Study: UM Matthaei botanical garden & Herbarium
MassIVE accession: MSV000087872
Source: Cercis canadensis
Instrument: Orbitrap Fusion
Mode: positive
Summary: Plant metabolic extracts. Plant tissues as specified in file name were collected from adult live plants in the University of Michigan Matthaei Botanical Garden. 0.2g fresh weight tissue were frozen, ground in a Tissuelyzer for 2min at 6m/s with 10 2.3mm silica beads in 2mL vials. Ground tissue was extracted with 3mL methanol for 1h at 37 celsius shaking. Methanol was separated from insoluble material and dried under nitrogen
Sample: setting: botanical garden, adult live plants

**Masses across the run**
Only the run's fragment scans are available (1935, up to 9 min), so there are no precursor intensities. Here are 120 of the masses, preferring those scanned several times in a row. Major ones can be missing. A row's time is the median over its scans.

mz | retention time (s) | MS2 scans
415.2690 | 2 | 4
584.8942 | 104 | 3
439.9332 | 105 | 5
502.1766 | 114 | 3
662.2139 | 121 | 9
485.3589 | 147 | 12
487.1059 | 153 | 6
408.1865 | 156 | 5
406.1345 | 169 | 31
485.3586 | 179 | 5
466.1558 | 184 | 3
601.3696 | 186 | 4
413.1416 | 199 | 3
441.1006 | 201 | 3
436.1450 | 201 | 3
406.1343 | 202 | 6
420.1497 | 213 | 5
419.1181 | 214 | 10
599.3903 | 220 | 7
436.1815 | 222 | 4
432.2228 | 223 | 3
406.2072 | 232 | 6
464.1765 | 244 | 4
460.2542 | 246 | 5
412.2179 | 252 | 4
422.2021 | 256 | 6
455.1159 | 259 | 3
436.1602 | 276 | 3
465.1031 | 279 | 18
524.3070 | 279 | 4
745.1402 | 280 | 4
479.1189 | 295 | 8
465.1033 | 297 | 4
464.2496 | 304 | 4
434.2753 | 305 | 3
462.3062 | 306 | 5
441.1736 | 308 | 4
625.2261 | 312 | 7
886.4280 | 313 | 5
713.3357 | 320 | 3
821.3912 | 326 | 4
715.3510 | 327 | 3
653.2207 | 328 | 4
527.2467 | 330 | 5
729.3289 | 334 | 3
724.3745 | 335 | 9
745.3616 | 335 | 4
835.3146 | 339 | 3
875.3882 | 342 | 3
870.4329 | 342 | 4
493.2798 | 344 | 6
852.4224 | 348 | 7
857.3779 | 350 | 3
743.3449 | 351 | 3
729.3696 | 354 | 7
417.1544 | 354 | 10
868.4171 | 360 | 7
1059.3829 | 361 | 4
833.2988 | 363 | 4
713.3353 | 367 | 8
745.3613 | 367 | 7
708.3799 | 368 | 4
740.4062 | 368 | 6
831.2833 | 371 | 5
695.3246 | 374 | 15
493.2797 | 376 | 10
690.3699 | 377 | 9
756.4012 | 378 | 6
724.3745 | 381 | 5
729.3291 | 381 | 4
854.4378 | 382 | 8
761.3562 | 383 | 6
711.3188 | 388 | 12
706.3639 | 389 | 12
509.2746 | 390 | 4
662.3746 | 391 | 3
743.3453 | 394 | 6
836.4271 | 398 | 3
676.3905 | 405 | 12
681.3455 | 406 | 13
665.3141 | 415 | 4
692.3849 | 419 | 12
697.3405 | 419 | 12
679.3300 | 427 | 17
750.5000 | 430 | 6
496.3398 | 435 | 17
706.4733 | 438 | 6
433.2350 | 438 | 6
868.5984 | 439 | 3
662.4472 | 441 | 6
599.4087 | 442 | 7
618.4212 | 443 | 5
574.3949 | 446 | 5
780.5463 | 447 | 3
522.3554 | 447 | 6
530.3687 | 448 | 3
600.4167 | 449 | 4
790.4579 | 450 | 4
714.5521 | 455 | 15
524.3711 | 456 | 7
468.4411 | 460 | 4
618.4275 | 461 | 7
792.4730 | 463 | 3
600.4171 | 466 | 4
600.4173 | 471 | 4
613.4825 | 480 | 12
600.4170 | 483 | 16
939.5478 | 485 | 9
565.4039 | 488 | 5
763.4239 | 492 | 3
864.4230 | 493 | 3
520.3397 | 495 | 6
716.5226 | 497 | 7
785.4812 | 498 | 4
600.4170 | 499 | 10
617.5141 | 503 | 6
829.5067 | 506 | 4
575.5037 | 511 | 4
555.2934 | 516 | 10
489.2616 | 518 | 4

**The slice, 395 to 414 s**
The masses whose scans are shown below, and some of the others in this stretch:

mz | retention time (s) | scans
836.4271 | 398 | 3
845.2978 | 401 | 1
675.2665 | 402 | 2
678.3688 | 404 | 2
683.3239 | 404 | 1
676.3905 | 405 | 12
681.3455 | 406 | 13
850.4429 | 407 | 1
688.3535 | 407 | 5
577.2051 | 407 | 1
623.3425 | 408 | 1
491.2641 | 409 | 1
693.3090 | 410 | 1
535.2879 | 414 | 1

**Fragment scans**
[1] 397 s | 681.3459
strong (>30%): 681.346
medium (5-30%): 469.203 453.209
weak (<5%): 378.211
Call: Ion formula C33H54NaO13+; adduct and structure open. Another ion of the same compound would help confirm this.

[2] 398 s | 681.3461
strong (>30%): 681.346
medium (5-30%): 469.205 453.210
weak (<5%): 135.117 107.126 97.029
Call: By mass alone: 135.117 C10H15+, 97.029 C5H5O2+.

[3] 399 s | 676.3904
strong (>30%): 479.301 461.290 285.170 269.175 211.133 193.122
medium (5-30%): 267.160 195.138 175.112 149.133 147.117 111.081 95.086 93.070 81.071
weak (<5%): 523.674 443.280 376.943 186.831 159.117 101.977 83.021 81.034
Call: Likely formula C33H54O13 ([M+NH4]+, ion C33H58NO13+).
Peak assignments:
  285.170 = C15H25O5+
  269.175 = C15H25O4+
  267.160 = C15H23O4+
  211.133 = C12H19O3+
  195.138 = C12H19O2+
  193.122 = C12H17O2+
  175.112 = C12H15O+
  159.117 = C12H15+
  149.133 = C11H17+
  147.117 = C11H15+
  111.081 = C7H11O+
  95.086 = C7H11+
  93.070 = C7H9+
  81.071 = C6H9+
  81.034 = C5H5O+

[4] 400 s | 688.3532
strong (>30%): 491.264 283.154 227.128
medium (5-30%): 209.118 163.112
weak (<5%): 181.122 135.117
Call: Best ion formula, uncertain: C33H54NO14+. Another ion of the same compound would help confirm this.
Peak assignments:
  283.154 = C15H23O5+
  227.128 = C12H19O4+
  209.118 = C12H17O3+
  163.112 = C11H15O+

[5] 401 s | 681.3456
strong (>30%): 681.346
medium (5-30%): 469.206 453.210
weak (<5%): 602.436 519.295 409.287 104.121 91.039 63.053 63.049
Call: Comes out with scan 3, and together they fit one molecule, C33H54O13, as [M+NH4]+ there and [M+Na]+ here. The ion is then C33H54NaO13+.
Peak assignments:
  681.346 = precursor
  519.295 = C27H44NaO8+ (loss of C6H10O5)
  469.206 = C21H34NaO10+
  453.210 = C21H34NaO9+
  91.039 = C3H7O3+

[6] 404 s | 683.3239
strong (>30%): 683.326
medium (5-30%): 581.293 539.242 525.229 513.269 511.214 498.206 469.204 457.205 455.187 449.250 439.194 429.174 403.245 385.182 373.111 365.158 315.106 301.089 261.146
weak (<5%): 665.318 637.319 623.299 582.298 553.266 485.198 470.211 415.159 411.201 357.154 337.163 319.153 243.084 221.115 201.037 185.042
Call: Best ion formula, uncertain: C32H52NaO14+. Another ion of the same compound would help confirm this.

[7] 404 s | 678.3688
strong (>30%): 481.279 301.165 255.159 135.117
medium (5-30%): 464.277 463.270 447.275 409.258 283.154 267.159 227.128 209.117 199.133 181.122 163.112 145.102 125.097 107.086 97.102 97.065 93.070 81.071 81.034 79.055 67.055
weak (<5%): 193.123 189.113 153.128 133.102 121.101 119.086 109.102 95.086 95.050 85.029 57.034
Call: Tentatively the lipid MGDG 23:4;O4 (C32H52O14, [M+NH4]+).
Peak assignments:
  255.159 = C14H23O4+
  227.128 = C12H19O4+
  209.117 = C12H17O3+
  199.133 = C11H19O3+
  193.123 = C12H17O2+
  181.122 = C11H17O2+
  163.112 = C11H15O+
  153.128 = C10H17O+
  145.102 = C11H13+
  135.117 = C10H15+
  133.102 = C10H13+
  125.097 = C8H13O+
  121.101 = C9H13+
  109.102 = C8H13+
  107.086 = C8H11+
  97.102 = C7H13+
  97.065 = C6H9O+
  93.070 = C7H9+
  81.071 = C6H9+
  81.034 = C5H5O+
  79.055 = C6H7+
  67.055 = C5H7+

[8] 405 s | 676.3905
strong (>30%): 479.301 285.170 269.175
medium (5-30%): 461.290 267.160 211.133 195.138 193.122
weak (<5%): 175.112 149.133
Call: Likely formula C33H54O13 ([M+NH4]+, ion C33H58NO13+).
Peak assignments:
  479.301 = C27H43O7+ (loss of C6H15NO6)
  269.175 = C15H25O4+
  267.160 = C15H23O4+
  211.133 = C12H19O3+
  195.138 = C12H19O2+
  193.122 = C12H17O2+
  149.133 = C11H17+

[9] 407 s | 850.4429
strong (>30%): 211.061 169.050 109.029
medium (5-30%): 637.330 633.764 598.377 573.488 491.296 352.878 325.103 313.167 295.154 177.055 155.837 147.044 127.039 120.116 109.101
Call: Likely formula C40H64O18 ([M+NH4]+, ion C40H68NO18+).
Peak assignments:
  637.330 = C26H53O17+
  313.167 = C16H25O6+
  295.154 = C16H23O5+
  211.061 = C10H11O5+
  177.055 = C10H9O3+
  169.050 = C8H9O4+
  147.044 = C9H7O2+
  127.039 = C6H7O3+
  109.101 = C8H13+
  109.029 = C6H5O2+

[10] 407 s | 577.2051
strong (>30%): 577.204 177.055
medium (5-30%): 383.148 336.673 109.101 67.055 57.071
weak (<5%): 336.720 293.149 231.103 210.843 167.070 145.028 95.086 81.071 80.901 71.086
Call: Best ion formula, uncertain: C30H34NaO10+.
Peak assignments:
  577.204 = precursor
  383.148 = C20H24NaO6+ (loss of C10H10O4)
  231.103 = C14H15O3+
  177.055 = C10H9O3+
  145.028 = C9H5O2+
  109.101 = C8H13+
  95.086 = C7H11+
  81.071 = C6H9+
  71.086 = C5H11+
  67.055 = C5H7+
  57.071 = C4H9+

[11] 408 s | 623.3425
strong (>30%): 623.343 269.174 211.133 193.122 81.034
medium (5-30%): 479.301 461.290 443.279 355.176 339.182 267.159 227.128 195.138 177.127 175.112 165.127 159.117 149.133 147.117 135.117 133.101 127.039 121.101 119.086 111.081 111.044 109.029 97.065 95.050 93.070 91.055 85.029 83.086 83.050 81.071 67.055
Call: Precursor loses C6H10O5 to 461.290. By mass alone: 159.117 C12H15+, 149.133 C11H17+, 147.117 C11H15+, 135.117 C10H15+, 133.101 C10H13+, 121.101 C9H13+, 119.086 C9H11+, 111.081 C7H11O+, 111.044 C6H7O2+, 109.029 C6H5O2+, 97.065 C6H9O+, 95.050 C6H7O+, 93.070 C7H9+, 91.055 C7H7+, 85.029 C4H5O2+, 83.086 C6H11+, 83.050 C5H7O+, 81.071 C6H9+, 81.034 C5H5O+.

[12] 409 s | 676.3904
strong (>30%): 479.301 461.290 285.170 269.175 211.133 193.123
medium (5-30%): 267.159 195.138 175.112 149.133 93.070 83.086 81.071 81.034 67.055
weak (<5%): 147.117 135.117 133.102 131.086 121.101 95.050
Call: Likely formula C33H54O13 ([M+NH4]+, ion C33H58NO13+).
Peak assignments:
  479.301 = C27H43O7+ (loss of C6H15NO6)
  285.170 = C15H25O5+
  269.175 = C15H25O4+
  267.159 = C15H23O4+
  211.133 = C12H19O3+
  195.138 = C12H19O2+
  193.123 = C12H17O2+
  175.112 = C12H15O+
  149.133 = C11H17+
  135.117 = C10H15+
  133.102 = C10H13+
  95.050 = C6H7O+
  93.070 = C7H9+
  83.086 = C6H11+
  81.071 = C6H9+
  81.034 = C5H5O+
  67.055 = C5H7+

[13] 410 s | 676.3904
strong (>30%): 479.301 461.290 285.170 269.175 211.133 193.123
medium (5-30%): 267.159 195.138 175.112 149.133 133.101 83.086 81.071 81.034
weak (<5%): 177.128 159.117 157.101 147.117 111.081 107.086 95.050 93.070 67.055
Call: Likely formula C33H54O13 ([M+NH4]+, ion C33H58NO13+).
Peak assignments:
  479.301 = C27H43O7+ (loss of C6H15NO6)
  285.170 = C15H25O5+
  269.175 = C15H25O4+
  267.159 = C15H23O4+
  211.133 = C12H19O3+
  195.138 = C12H19O2+
  193.123 = C12H17O2+
  177.128 = C12H17O+
  175.112 = C12H15O+
  157.101 = C12H13+
  149.133 = C11H17+
  133.101 = C10H13+
  111.081 = C7H11O+
  107.086 = C8H11+
  93.070 = C7H9+
  83.086 = C6H11+
  81.071 = C6H9+
  81.034 = C5H5O+
  67.055 = C5H7+

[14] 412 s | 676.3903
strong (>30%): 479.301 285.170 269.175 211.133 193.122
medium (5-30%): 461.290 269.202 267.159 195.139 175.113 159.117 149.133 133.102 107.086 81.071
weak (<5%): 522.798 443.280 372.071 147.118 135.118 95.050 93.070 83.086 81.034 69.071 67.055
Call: Likely formula C33H54O13 ([M+NH4]+, ion C33H58NO13+).
Peak assignments:
  479.301 = C27H43O7+ (loss of C6H15NO6)
  285.170 = C15H25O5+
  211.133 = C12H19O3+
  195.139 = C12H19O2+
  193.122 = C12H17O2+
  175.113 = C12H15O+
  159.117 = C12H15+
  149.133 = C11H17+
  135.118 = C10H15+
  133.102 = C10H13+
  107.086 = C8H11+
  93.070 = C7H9+
  83.086 = C6H11+
  81.071 = C6H9+
  81.034 = C5H5O+

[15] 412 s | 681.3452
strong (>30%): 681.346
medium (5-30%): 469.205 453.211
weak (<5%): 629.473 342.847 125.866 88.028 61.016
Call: This mass peaks at the same time as that of scan 3, and the two masses fit one molecule, C33H54O13, as [M+NH4]+ there and [M+Na]+ here. So this ion is probably C33H54NaO13+.
Peak assignments:
  681.346 = precursor
  469.205 = C21H34NaO10+
  453.211 = C21H34NaO9+

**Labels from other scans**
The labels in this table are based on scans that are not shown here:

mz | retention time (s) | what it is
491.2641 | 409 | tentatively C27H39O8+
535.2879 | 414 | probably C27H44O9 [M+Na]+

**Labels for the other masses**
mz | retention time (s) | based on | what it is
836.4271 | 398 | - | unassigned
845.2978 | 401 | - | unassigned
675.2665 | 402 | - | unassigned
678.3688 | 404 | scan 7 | tentatively MGDG 23:4;O4, C32H52O14 [M+NH4]+
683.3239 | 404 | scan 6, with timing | probably [M+Na]+ of the molecule that gives 678.3688 (tentatively MGDG 23:4;O4)
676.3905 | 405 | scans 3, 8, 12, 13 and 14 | probably C33H54O13 [M+NH4]+
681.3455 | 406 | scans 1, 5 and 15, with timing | probably [M+Na]+ of the molecule that gives 676.3905 (C33H54O13)
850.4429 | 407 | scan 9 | probably C40H64O18 [M+NH4]+
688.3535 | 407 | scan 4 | tentatively C33H54NO14+
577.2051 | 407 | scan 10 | tentatively C30H34NaO10+
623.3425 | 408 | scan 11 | unassigned
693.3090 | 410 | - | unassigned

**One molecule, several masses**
- At 404 s, 2 masses probably come from one molecule, tentatively MGDG 23:4;O4 (C32H52O14): 678.3688 [M+NH4]+ and 683.3239 [M+Na]+.
- At 405 s, 2 masses probably come from one molecule, C33H54O13: 676.3905 [M+NH4]+ and 681.3455 [M+Na]+.